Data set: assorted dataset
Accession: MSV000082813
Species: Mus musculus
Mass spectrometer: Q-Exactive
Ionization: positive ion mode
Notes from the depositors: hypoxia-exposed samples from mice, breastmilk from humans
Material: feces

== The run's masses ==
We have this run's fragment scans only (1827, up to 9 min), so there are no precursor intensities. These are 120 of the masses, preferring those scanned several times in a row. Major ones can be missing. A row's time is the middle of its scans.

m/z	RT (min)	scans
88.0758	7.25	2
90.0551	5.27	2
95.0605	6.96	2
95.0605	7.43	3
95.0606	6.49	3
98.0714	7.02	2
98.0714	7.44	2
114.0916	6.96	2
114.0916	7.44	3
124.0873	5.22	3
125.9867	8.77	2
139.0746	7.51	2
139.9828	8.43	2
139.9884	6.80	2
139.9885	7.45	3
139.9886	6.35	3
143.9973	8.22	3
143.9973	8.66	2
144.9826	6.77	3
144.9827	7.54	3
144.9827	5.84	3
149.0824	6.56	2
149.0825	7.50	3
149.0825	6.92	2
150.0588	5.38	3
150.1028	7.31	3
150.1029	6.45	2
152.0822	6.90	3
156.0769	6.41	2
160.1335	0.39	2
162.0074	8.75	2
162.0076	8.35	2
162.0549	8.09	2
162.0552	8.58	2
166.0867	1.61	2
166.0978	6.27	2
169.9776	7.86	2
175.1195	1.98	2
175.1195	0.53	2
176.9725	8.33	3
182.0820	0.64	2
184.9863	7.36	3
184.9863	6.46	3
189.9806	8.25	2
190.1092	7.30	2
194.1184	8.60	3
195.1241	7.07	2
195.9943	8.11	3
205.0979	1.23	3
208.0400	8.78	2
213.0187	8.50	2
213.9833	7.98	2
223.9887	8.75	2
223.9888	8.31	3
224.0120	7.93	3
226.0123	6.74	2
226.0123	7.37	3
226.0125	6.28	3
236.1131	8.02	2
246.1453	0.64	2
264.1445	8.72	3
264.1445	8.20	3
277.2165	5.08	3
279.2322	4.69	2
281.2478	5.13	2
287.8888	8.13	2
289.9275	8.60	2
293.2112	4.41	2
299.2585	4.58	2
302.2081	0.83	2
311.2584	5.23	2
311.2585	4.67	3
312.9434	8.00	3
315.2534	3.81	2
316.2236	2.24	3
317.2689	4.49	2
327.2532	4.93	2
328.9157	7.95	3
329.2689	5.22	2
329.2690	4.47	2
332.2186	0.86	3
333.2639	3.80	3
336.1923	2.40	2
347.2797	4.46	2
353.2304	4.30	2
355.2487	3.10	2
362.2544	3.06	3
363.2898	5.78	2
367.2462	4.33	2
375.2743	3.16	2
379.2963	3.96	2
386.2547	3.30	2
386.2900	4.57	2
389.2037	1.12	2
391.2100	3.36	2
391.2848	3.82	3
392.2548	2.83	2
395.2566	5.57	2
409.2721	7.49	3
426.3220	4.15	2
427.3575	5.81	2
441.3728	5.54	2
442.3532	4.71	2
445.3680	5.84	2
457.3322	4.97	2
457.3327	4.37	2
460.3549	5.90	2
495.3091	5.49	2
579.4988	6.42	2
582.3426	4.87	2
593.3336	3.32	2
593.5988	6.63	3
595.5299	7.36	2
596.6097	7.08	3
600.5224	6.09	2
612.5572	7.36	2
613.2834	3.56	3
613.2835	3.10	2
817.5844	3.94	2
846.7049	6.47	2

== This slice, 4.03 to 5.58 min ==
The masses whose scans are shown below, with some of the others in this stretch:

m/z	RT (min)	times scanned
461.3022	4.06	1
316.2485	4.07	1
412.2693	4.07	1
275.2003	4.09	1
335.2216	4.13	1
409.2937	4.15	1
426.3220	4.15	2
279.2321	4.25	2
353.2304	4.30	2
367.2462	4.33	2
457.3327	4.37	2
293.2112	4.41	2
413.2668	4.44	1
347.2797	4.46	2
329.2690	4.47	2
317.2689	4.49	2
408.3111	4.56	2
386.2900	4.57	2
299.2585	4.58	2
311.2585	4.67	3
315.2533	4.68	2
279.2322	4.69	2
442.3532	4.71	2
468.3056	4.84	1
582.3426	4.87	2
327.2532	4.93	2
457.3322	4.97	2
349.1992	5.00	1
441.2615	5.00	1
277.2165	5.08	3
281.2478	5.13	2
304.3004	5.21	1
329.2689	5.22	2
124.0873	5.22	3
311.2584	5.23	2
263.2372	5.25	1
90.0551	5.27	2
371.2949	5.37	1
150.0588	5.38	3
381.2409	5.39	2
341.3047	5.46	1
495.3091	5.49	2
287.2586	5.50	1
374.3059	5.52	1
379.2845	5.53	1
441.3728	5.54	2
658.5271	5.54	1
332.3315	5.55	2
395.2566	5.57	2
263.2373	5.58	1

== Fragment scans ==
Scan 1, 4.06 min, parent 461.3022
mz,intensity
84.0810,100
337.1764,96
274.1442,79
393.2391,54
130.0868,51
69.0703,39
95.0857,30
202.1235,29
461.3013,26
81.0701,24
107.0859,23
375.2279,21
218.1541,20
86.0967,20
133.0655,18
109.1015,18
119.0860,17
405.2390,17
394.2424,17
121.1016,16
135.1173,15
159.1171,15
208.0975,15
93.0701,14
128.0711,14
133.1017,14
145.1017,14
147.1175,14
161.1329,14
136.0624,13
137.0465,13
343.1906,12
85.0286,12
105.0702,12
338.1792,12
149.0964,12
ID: The ion is C26H41N2O5+.
Annotated peaks: 461.3013 C26H41N2O5+ (precursor) | 405.2390 C22H33N2O5+ (C4H8 lost) | 393.2391 C21H33N2O5+ (C5H8 lost) | 375.2279 C21H31N2O4+ (C5H10O lost) | 343.1906 C21H27O4+ | 337.1764 C17H25N2O5+ | 274.1442 C16H20NO3+ | 218.1541 C14H20NO+ | 208.0975 C11H14NO3+ | 202.1235 C13H16NO+ | 161.1329 C12H17+ | 159.1171 C12H15+ | 149.0964 C10H13O+ | 147.1175 C11H15+ | 145.1017 C11H13+ | 133.1017 C10H13+ | 133.0655 C9H9O+ | 130.0868 C6H12NO2+ | 128.0711 C6H10NO2+ | 119.0860 C9H11+ | 109.1015 C8H13+ | 107.0859 C8H11+ | 105.0702 C8H9+ | 95.0857 C7H11+ | 93.0701 C7H9+ | 86.0967 C5H12N+ | 85.0286 C4H5O2+ | 84.0810 C5H10N+ | 81.0701 C6H9+ | 69.0703 C5H9+

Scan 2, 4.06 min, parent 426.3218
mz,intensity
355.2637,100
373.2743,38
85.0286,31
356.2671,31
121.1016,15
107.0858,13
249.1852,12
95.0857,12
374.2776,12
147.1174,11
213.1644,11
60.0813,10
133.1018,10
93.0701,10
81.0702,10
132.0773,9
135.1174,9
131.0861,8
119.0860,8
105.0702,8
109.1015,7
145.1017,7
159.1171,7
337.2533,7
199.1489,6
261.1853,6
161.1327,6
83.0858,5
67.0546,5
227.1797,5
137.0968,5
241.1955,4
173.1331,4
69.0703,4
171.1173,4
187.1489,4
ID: The ion is C24H44NO5+.
Annotated peaks: 373.2743 C24H37O3+ (2 H2O + NH3 lost) | 355.2637 C24H35O2+ | 337.2533 C24H33O+ | 249.1852 C16H25O2+ | 227.1797 C17H23+ | 213.1644 C16H21+ | 199.1489 C15H19+ | 187.1489 C14H19+ | 173.1331 C13H17+ | 171.1173 C13H15+ | 161.1327 C12H17+ | 159.1171 C12H15+ | 147.1174 C11H15+ | 145.1017 C11H13+ | 137.0968 C9H13O+ | 133.1018 C10H13+ | 131.0861 C10H11+ | 119.0860 C9H11+ | 109.1015 C8H13+ | 107.0858 C8H11+ | 105.0702 C8H9+ | 95.0857 C7H11+ | 93.0701 C7H9+ | 85.0286 C4H5O2+ | 83.0858 C6H11+ | 81.0702 C6H9+ | 69.0703 C5H9+ | 67.0546 C5H7+

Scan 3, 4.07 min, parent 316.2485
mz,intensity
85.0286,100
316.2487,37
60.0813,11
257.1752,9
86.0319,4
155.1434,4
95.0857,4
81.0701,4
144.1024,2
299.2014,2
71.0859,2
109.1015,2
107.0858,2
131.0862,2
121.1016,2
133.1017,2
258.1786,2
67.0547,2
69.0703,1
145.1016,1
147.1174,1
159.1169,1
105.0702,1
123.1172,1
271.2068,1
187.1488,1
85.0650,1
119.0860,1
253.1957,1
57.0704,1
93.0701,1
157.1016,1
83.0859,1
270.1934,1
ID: C17H33NO4, seen as [M+H]+: CAR 10:0.
Annotated peaks: 316.2487 C17H34NO4+ (precursor) | 257.1752 C14H25O4+ (C3H9N lost) | 155.1434 C10H19O+ | 144.1024 C7H14NO2+ | 95.0857 C7H11+ | 85.0286 C4H5O2+ | 81.0701 C6H9+ | 71.0859 C5H11+ | 60.0813 C3H10N+ | 57.0704 C4H9+

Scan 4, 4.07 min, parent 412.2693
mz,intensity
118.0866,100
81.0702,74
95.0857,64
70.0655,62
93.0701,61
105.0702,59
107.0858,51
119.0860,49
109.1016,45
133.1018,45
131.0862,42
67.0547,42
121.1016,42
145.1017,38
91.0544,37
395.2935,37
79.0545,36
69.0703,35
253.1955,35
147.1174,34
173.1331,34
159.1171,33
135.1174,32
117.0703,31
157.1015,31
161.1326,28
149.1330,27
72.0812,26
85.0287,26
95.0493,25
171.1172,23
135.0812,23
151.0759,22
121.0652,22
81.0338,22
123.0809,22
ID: The ion is C22H38NO6+.
Annotated peaks: 253.1955 C19H25+ | 173.1331 C13H17+ | 171.1172 C13H15+ | 161.1326 C12H17+ | 159.1171 C12H15+ | 157.1015 C12H13+ | 151.0759 C9H11O2+ | 149.1330 C11H17+ | 147.1174 C11H15+ | 145.1017 C11H13+ | 135.0812 C9H11O+ | 133.1018 C10H13+ | 131.0862 C10H11+ | 123.0809 C8H11O+ | 121.0652 C8H9O+ | 119.0860 C9H11+ | 118.0866 C5H12NO2+ | 117.0703 C9H9+ | 109.1016 C8H13+ | 107.0858 C8H11+ | 105.0702 C8H9+ | 95.0857 C7H11+ | 95.0493 C6H7O+ | 93.0701 C7H9+ | 91.0544 C7H7+ | 85.0287 C4H5O2+ | 81.0702 C6H9+ | 81.0338 C5H5O+ | 79.0545 C6H7+ | 72.0812 C4H10N+ | 70.0655 C4H8N+ | 69.0703 C5H9+ | 67.0547 C5H7+

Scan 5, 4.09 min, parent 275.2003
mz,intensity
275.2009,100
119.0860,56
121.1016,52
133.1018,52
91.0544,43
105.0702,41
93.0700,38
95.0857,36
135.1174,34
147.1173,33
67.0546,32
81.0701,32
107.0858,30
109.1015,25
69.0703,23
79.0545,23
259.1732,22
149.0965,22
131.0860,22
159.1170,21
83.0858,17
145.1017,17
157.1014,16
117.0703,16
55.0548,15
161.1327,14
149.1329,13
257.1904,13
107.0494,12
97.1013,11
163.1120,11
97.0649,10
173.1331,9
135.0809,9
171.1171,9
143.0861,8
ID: The ion is C18H27O2+.
Annotated peaks: 275.2009 C18H27O2+ (precursor) | 257.1904 C18H25O+ (H2O lost) | 173.1331 C13H17+ | 171.1171 C13H15+ | 163.1120 C11H15O+ | 161.1327 C12H17+ | 159.1170 C12H15+ | 157.1014 C12H13+ | 149.1329 C11H17+ | 149.0965 C10H13O+ | 147.1173 C11H15+ | 145.1017 C11H13+ | 143.0861 C11H11+ | 135.0809 C9H11O+ | 133.1018 C10H13+ | 131.0860 C10H11+ | 119.0860 C9H11+ | 117.0703 C9H9+ | 109.1015 C8H13+ | 107.0858 C8H11+ | 107.0494 C7H7O+ | 105.0702 C8H9+ | 97.1013 C7H13+ | 97.0649 C6H9O+ | 95.0857 C7H11+ | 93.0700 C7H9+ | 91.0544 C7H7+ | 83.0858 C6H11+ | 81.0701 C6H9+ | 79.0545 C6H7+ | 69.0703 C5H9+ | 67.0546 C5H7+ | 55.0548 C4H7+

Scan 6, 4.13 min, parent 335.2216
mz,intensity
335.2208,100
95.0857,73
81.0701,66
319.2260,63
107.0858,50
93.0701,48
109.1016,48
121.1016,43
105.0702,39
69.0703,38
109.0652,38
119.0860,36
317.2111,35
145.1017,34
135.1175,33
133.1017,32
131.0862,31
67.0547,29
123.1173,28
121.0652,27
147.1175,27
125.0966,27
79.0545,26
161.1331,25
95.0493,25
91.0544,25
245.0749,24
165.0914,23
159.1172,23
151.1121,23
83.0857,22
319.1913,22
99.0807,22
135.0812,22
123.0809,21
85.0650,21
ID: The ion is C20H31O4+. A better scan would help confirm this.
Chance of each structure for C20H30O4 [M+H]+: 0.08 CC(C)C1(O)C=C2C(=O)CC3C(C)(C(=O)O)CCCC3(C)C2CC1 | 0.04 14-deoxyandrographolide, C=C1CCC2C(C)(CO)C(O)CCC2(C)C1CCC1=CCOC1=O | 0.03 CC(C)C1=CC23CCC4C(C)(C(=O)O)CCCC4(C)C2CC1OO3 | 0.85 other
Annotated peaks: 335.2208 C20H31O4+ (precursor) | 319.1913 C19H27O4+ (CH4 lost) | 317.2111 C20H29O3+ (H2O lost) | 165.0914 C10H13O2+ | 161.1331 C12H17+ | 159.1172 C12H15+ | 151.1121 C10H15O+ | 147.1175 C11H15+ | 145.1017 C11H13+ | 135.0812 C9H11O+ | 133.1017 C10H13+ | 131.0862 C10H11+ | 125.0966 C8H13O+ | 123.1173 C9H15+ | 123.0809 C8H11O+ | 121.0652 C8H9O+ | 119.0860 C9H11+ | 109.1016 C8H13+ | 109.0652 C7H9O+ | 107.0858 C8H11+ | 105.0702 C8H9+ | 99.0807 C6H11O+ | 95.0857 C7H11+ | 95.0493 C6H7O+ | 93.0701 C7H9+ | 91.0544 C7H7+ | 85.0650 C5H9O+ | 83.0857 C6H11+ | 81.0701 C6H9+ | 79.0545 C6H7+ | 69.0703 C5H9+ | 67.0547 C5H7+

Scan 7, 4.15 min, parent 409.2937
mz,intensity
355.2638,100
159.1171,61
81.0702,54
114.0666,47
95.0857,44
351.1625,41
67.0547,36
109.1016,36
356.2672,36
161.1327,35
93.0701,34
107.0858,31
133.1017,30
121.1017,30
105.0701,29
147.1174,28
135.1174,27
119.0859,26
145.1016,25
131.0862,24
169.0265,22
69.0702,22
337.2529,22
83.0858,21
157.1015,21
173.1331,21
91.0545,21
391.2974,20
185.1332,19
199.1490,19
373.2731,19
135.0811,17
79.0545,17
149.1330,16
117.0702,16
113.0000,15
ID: [M+H]+ of C24H40O5; probably cholic acid, CC(CCC(=O)O)C1CCC2C3C(O)CC4CC(O)CCC4(C)C3CC(O)C12C or a near isomer.
Annotated peaks: 355.2638 C24H35O2+ (3 H2O lost) | 337.2529 C24H33O+ | 199.1490 C15H19+ | 185.1332 C14H17+ | 173.1331 C13H17+ | 161.1327 C12H17+ | 159.1171 C12H15+ | 157.1015 C12H13+ | 149.1330 C11H17+ | 147.1174 C11H15+ | 145.1016 C11H13+ | 135.0811 C9H11O+ | 133.1017 C10H13+ | 131.0862 C10H11+ | 119.0859 C9H11+ | 117.0702 C9H9+ | 109.1016 C8H13+ | 107.0858 C8H11+ | 105.0701 C8H9+ | 95.0857 C7H11+ | 93.0701 C7H9+ | 91.0545 C7H7+ | 83.0858 C6H11+ | 81.0702 C6H9+ | 79.0545 C6H7+ | 69.0702 C5H9+ | 67.0547 C5H7+

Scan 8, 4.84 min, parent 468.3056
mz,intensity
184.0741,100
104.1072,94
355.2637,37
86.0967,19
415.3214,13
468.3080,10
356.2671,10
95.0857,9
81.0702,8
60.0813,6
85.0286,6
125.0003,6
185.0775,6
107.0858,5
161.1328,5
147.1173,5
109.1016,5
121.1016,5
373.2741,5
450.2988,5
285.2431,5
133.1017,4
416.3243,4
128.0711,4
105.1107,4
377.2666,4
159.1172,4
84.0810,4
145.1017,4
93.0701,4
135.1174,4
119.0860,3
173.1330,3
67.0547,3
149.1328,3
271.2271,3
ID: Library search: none. No formula scored well. Fragments with one fitting formula: 107.0858 C8H11+, 104.1072 C5H14NO+, 95.0857 C7H11+, 86.0967 C5H12N+, 85.0286 C4H5O2+, 81.0702 C6H9+, 60.0813 C3H10N+.

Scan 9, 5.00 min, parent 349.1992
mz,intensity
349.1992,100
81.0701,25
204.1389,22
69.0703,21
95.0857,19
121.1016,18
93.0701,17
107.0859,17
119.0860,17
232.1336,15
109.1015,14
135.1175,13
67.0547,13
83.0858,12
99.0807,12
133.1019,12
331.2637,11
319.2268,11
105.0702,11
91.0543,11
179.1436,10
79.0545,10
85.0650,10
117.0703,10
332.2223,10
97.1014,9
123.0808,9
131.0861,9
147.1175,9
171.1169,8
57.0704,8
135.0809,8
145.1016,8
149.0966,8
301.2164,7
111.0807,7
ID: Ion C18H30NaO5+, likely [M+Na]+ of C18H30O5; structure open. Another ion of the same compound would help confirm this.
Annotated peaks: 349.1992 C18H30NaO5+ (precursor) | 179.1436 C12H19O+ | 171.1169 C13H15+ | 149.0966 C10H13O+ | 147.1175 C11H15+ | 145.1016 C11H13+ | 135.0809 C9H11O+ | 133.1019 C10H13+ | 131.0861 C10H11+ | 123.0808 C8H11O+ | 119.0860 C9H11+ | 117.0703 C9H9+ | 111.0807 C7H11O+ | 109.1015 C8H13+ | 107.0859 C8H11+ | 105.0702 C8H9+ | 99.0807 C6H11O+ | 97.1014 C7H13+ | 95.0857 C7H11+ | 93.0701 C7H9+ | 91.0543 C7H7+ | 85.0650 C5H9O+ | 83.0858 C6H11+ | 81.0701 C6H9+ | 79.0545 C6H7+ | 69.0703 C5H9+ | 67.0547 C5H7+ | 57.0704 C4H9+

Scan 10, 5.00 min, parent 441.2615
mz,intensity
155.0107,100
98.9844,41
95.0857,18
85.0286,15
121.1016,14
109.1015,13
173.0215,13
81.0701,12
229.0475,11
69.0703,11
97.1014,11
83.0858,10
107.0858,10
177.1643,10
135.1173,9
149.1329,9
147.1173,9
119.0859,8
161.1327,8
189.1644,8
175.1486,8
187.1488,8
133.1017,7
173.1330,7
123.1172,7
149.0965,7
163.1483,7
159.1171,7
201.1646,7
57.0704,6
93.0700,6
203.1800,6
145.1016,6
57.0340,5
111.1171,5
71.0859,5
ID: A weak lead: LPG O-14:1, C20H41O8P, [M+H]+.
Annotated peaks: 229.0475 C6H14O7P+ | 203.1800 C15H23+ | 201.1646 C15H21+ | 189.1644 C14H21+ | 187.1488 C14H19+ | 177.1643 C13H21+ | 175.1486 C13H19+ | 173.1330 C13H17+ | 173.0215 C3H10O6P+ | 163.1483 C12H19+ | 161.1327 C12H17+ | 159.1171 C12H15+ | 155.0107 C3H8O5P+ | 149.1329 C11H17+ | 149.0965 C10H13O+ | 147.1173 C11H15+ | 145.1016 C11H13+ | 133.1017 C10H13+ | 123.1172 C9H15+ | 119.0859 C9H11+ | 111.1171 C8H15+ | 109.1015 C8H13+ | 107.0858 C8H11+ | 98.9844 H4O4P+ | 97.1014 C7H13+ | 95.0857 C7H11+ | 93.0700 C7H9+ | 85.0286 C4H5O2+ | 83.0858 C6H11+ | 81.0701 C6H9+ | 71.0859 C5H11+ | 69.0703 C5H9+ | 57.0704 C4H9+ | 57.0340 C3H5O+

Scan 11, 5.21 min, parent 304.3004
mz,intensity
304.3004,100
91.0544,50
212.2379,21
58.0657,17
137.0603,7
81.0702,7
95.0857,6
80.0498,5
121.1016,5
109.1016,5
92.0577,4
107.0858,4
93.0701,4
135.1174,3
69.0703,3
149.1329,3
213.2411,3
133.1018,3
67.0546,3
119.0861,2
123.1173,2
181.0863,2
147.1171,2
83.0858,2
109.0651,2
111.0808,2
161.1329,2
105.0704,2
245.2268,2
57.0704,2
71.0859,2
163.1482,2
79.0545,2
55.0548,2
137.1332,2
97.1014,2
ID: Tentatively Benzododecinium, CCCCCCCCCCCC[N+](C)(C)Cc1ccccc1 or a related isomer (C21H38N, [M]+). A better scan would help confirm this.
Annotated peaks: 304.3004 C21H38N+ (precursor) | 212.2379 C14H30N+ (C7H8 lost) | 149.1329 C11H17+ | 147.1171 C11H15+ | 133.1018 C10H13+ | 123.1173 C9H15+ | 119.0861 C9H11+ | 109.1016 C8H13+ | 107.0858 C8H11+ | 95.0857 C7H11+ | 93.0701 C7H9+ | 91.0544 C7H7+ | 81.0702 C6H9+ | 80.0498 C5H6N+ | 69.0703 C5H9+ | 67.0546 C5H7+ | 58.0657 C3H8N+

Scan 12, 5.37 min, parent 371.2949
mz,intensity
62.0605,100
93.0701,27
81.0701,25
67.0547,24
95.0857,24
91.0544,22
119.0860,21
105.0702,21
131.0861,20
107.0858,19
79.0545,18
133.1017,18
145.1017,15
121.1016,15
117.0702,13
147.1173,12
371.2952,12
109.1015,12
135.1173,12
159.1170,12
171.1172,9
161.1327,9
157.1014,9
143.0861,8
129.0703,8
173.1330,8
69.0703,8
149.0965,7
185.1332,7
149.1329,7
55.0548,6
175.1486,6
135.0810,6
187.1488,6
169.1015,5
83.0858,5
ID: The ion is C25H39O2+.
Chance of each structure for C25H42O4 [M+H-2H2O]+: 0.08 Methyl Deoxycholate, COC(=O)CCC(C)C1CCC2C3CCC4CC(O)CCC4(C)C3CC(O)C12C | 0.03 COC(=O)CCC(C)C1CCC2C3CCC4CC(O)CCC4(C)C3C(O)CC12C | 0.89 other
Annotated peaks: 371.2952 C25H39O2+ (precursor) | 187.1488 C14H19+ | 185.1332 C14H17+ | 175.1486 C13H19+ | 173.1330 C13H17+ | 171.1172 C13H15+ | 169.1015 C13H13+ | 161.1327 C12H17+ | 159.1170 C12H15+ | 157.1014 C12H13+ | 149.1329 C11H17+ | 149.0965 C10H13O+ | 147.1173 C11H15+ | 145.1017 C11H13+ | 143.0861 C11H11+ | 135.0810 C9H11O+ | 133.1017 C10H13+ | 131.0861 C10H11+ | 129.0703 C10H9+ | 119.0860 C9H11+ | 117.0702 C9H9+ | 109.1015 C8H13+ | 107.0858 C8H11+ | 105.0702 C8H9+ | 95.0857 C7H11+ | 93.0701 C7H9+ | 91.0544 C7H7+ | 83.0858 C6H11+ | 81.0701 C6H9+ | 79.0545 C6H7+ | 69.0703 C5H9+ | 67.0547 C5H7+ | 55.0548 C4H7+

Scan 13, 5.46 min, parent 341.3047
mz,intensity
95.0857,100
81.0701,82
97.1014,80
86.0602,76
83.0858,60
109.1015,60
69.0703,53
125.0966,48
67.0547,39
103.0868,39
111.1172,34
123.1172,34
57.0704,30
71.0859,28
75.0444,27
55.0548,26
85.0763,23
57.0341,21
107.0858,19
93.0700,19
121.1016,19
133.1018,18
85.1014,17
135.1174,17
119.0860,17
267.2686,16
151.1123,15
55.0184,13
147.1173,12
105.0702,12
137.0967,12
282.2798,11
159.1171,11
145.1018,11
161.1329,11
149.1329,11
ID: The ion is C21H41O3+.
Chance of each structure for C21H40O3 [M+H]+: 0.14 (2-heptadec-8-enyl-1,3-dioxolan-4-yl)methanol, CCCCCCCCC=CCCCCCCCC1OCC(CO)O1 | 0.86 other
Annotated peaks: 267.2686 C18H35O+ (C3H6O2 lost) | 161.1329 C12H17+ | 159.1171 C12H15+ | 151.1123 C10H15O+ | 149.1329 C11H17+ | 147.1173 C11H15+ | 145.1018 C11H13+ | 137.0967 C9H13O+ | 133.1018 C10H13+ | 125.0966 C8H13O+ | 123.1172 C9H15+ | 119.0860 C9H11+ | 111.1172 C8H15+ | 109.1015 C8H13+ | 107.0858 C8H11+ | 105.0702 C8H9+ | 97.1014 C7H13+ | 95.0857 C7H11+ | 93.0700 C7H9+ | 85.1014 C6H13+ | 83.0858 C6H11+ | 81.0701 C6H9+ | 75.0444 C3H7O2+ | 71.0859 C5H11+ | 69.0703 C5H9+ | 67.0547 C5H7+ | 57.0704 C4H9+ | 57.0341 C3H5O+ | 55.0548 C4H7+ | 55.0184 C3H3O+

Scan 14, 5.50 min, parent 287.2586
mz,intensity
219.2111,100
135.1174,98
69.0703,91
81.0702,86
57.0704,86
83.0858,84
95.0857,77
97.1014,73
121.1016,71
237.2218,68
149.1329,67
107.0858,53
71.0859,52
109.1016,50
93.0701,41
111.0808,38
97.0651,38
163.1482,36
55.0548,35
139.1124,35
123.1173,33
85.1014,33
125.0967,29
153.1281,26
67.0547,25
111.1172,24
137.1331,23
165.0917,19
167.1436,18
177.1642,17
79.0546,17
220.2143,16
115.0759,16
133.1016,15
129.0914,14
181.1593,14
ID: Ion C17H35O3+, likely [M+H]+ of C17H34O3; structure open.
Chance of each structure for C17H34O3 [M+H]+: 0.05 methyl 10-hydroxyhexadecanoate, CCCCCCC(O)CCCCCCCCC(=O)OC | 0.05 methyl 9-hydroxyhexadecanoate, CCCCCCCC(O)CCCCCCCC(=O)OC | 0.04 Methyl 16-hydroxyhexadecanoate, COC(=O)CCCCCCCCCCCCCCCO | 0.03 methyl 8-hydroxyhexadecanoate, CCCCCCCCC(O)CCCCCCC(=O)OC | 0.03 methyl 7-hydroxyhexadecanoate, CCCCCCCCCC(O)CCCCCC(=O)OC | 0.80 other
Annotated peaks: 237.2218 C16H29O+ | 219.2111 C16H27+ | 153.1281 C10H17O+ | 149.1329 C11H17+ | 139.1124 C9H15O+ | 137.1331 C10H17+ | 133.1016 C10H13+ | 129.0914 C7H13O2+ | 125.0967 C8H13O+ | 123.1173 C9H15+ | 115.0759 C6H11O2+ | 111.1172 C8H15+ | 111.0808 C7H11O+ | 109.1016 C8H13+ | 107.0858 C8H11+ | 97.1014 C7H13+ | 97.0651 C6H9O+ | 95.0857 C7H11+ | 93.0701 C7H9+ | 85.1014 C6H13+ | 83.0858 C6H11+ | 81.0702 C6H9+ | 79.0546 C6H7+ | 71.0859 C5H11+ | 69.0703 C5H9+ | 67.0547 C5H7+ | 57.0704 C4H9+ | 55.0548 C4H7+

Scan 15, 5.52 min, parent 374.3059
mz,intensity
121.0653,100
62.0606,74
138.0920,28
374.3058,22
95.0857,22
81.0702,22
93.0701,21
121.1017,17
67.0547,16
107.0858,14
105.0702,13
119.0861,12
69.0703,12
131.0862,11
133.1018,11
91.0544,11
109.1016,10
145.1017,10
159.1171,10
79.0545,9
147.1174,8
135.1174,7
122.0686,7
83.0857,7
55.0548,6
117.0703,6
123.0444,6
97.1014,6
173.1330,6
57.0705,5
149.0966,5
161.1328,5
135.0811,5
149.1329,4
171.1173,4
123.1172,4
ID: Level 3: NAE 22:5 | C24H39NO2 | [M+H]+. The chain is known only by its carbons and double bonds.
Annotated peaks: 374.3058 C24H40NO2+ (precursor) | 173.1330 C13H17+ | 171.1173 C13H15+ | 161.1328 C12H17+ | 159.1171 C12H15+ | 149.1329 C11H17+ | 149.0966 C10H13O+ | 147.1174 C11H15+ | 145.1017 C11H13+ | 138.0920 C8H12NO+ | 135.0811 C9H11O+ | 133.1018 C10H13+ | 131.0862 C10H11+ | 123.1172 C9H15+ | 123.0444 C7H7O2+ | 121.0653 C8H9O+ | 119.0861 C9H11+ | 117.0703 C9H9+ | 109.1016 C8H13+ | 107.0858 C8H11+ | 105.0702 C8H9+ | 97.1014 C7H13+ | 95.0857 C7H11+ | 93.0701 C7H9+ | 91.0544 C7H7+ | 83.0857 C6H11+ | 81.0702 C6H9+ | 79.0545 C6H7+ | 69.0703 C5H9+ | 67.0547 C5H7+ | 62.0606 C2H8NO+ | 57.0705 C4H9+ | 55.0548 C4H7+

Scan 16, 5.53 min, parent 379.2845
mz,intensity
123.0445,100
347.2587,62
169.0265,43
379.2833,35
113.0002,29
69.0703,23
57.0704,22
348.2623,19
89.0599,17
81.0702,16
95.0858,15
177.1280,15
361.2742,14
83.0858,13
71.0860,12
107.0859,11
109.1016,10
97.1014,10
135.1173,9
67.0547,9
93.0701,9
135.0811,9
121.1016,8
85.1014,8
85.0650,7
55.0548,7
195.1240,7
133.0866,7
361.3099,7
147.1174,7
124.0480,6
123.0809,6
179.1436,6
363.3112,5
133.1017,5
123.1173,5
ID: Ion C23H39O4+, likely [M+H]+ of C23H38O4; structure open.
Annotated peaks: 379.2833 C23H39O4+ (precursor) | 361.2742 C23H37O3+ (H2O lost) | 347.2587 C22H35O3+ (CH4O lost) | 179.1436 C12H19O+ | 177.1280 C12H17O+ | 147.1174 C11H15+ | 135.0811 C9H11O+ | 133.1017 C10H13+ | 123.1173 C9H15+ | 123.0809 C8H11O+ | 123.0445 C7H7O2+ | 109.1016 C8H13+ | 107.0859 C8H11+ | 97.1014 C7H13+ | 95.0858 C7H11+ | 93.0701 C7H9+ | 85.1014 C6H13+ | 85.0650 C5H9O+ | 83.0858 C6H11+ | 81.0702 C6H9+ | 71.0860 C5H11+ | 69.0703 C5H9+ | 67.0547 C5H7+ | 57.0704 C4H9+ | 55.0548 C4H7+

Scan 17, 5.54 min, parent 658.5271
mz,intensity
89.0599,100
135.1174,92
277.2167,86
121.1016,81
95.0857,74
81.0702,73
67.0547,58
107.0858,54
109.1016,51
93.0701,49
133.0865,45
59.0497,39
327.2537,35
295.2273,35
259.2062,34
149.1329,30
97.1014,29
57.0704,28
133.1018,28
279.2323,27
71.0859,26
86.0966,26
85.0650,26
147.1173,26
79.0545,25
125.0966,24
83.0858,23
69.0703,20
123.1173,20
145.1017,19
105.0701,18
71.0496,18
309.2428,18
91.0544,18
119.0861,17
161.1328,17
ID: The ion is C37H72NO8+.
Annotated peaks: 327.2537 C19H35O4+ | 309.2428 C19H33O3+ | 295.2273 C18H31O3+ | 279.2323 C18H31O2+ | 277.2167 C18H29O2+ | 259.2062 C18H27O+ | 161.1328 C12H17+ | 149.1329 C11H17+ | 147.1173 C11H15+ | 145.1017 C11H13+ | 133.1018 C10H13+ | 125.0966 C8H13O+ | 123.1173 C9H15+ | 119.0861 C9H11+ | 109.1016 C8H13+ | 107.0858 C8H11+ | 105.0701 C8H9+ | 97.1014 C7H13+ | 95.0857 C7H11+ | 93.0701 C7H9+ | 91.0544 C7H7+ | 85.0650 C5H9O+ | 83.0858 C6H11+ | 81.0702 C6H9+ | 79.0545 C6H7+ | 71.0859 C5H11+ | 71.0496 C4H7O+ | 69.0703 C5H9+ | 67.0547 C5H7+ | 59.0497 C3H7O+ | 57.0704 C4H9+

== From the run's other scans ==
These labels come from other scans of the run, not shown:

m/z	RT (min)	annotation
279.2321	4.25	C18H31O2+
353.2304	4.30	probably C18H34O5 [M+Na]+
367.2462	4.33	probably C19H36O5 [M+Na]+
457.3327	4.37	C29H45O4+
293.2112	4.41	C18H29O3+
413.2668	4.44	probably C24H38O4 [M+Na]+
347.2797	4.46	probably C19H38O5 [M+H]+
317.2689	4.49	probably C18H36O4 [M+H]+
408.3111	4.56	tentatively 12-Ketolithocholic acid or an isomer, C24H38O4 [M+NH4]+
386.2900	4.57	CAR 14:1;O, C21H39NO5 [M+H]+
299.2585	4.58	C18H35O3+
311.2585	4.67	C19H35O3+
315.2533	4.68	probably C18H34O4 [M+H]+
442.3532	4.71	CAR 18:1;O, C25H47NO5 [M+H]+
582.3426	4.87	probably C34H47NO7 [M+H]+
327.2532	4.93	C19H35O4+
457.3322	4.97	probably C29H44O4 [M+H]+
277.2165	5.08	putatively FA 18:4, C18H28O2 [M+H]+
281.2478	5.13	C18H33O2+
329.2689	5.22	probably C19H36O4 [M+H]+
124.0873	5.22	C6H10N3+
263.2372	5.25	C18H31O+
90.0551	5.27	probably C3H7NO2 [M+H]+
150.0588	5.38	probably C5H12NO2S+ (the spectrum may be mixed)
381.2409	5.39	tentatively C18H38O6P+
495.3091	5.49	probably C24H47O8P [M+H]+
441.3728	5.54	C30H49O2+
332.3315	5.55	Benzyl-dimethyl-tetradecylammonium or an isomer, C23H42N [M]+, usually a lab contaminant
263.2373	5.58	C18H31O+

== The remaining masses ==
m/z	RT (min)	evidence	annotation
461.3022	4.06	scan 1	C26H41N2O5+
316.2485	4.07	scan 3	putatively CAR 10:0, C17H33NO4 [M+H]+
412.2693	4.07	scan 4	C22H38NO6+
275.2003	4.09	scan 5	C18H27O2+
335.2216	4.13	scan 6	probably C20H31O4+
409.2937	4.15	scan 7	likely cholic acid or an isomer, C24H40O5 [M+H]+
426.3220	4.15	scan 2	C24H44NO5+
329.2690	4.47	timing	probably [M+H-H2O]+ of the molecule that gives 347.2797 (C19H38O5)
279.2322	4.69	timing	probably [M+H-2H2O]+ of the molecule that gives 315.2533 (C18H34O4)
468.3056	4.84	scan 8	unknown
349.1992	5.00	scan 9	probably C18H30O5 [M+Na]+
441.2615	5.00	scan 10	tentatively LPG O-14:1, C20H41O8P [M+H]+
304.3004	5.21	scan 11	tentatively Benzododecinium or an isomer, C21H38N [M]+, usually a lab contaminant
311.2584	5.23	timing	probably [M+H-H2O]+ of the molecule that gives 329.2689 (C19H36O4)
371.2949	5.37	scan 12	C25H39O2+
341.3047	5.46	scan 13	C21H41O3+
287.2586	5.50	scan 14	probably C17H34O3 [M+H]+
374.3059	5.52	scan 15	NAE 22:5, C24H39NO2 [M+H]+
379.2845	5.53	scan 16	probably C23H38O4 [M+H]+
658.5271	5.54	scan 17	C37H72NO8+
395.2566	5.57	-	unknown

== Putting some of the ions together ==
- At 4.46 min, 2 masses probably come from one molecule, C19H38O5: 347.2797 [M+H]+ and 329.2690 [M+H-H2O]+.
- At 4.68 min, 2 masses probably come from one molecule, C18H34O4: 315.2533 [M+H]+ and 279.2322 [M+H-2H2O]+.
- At 5.22 min, 2 masses probably come from one molecule, C19H36O4: 329.2689 [M+H]+ and 311.2584 [M+H-H2O]+.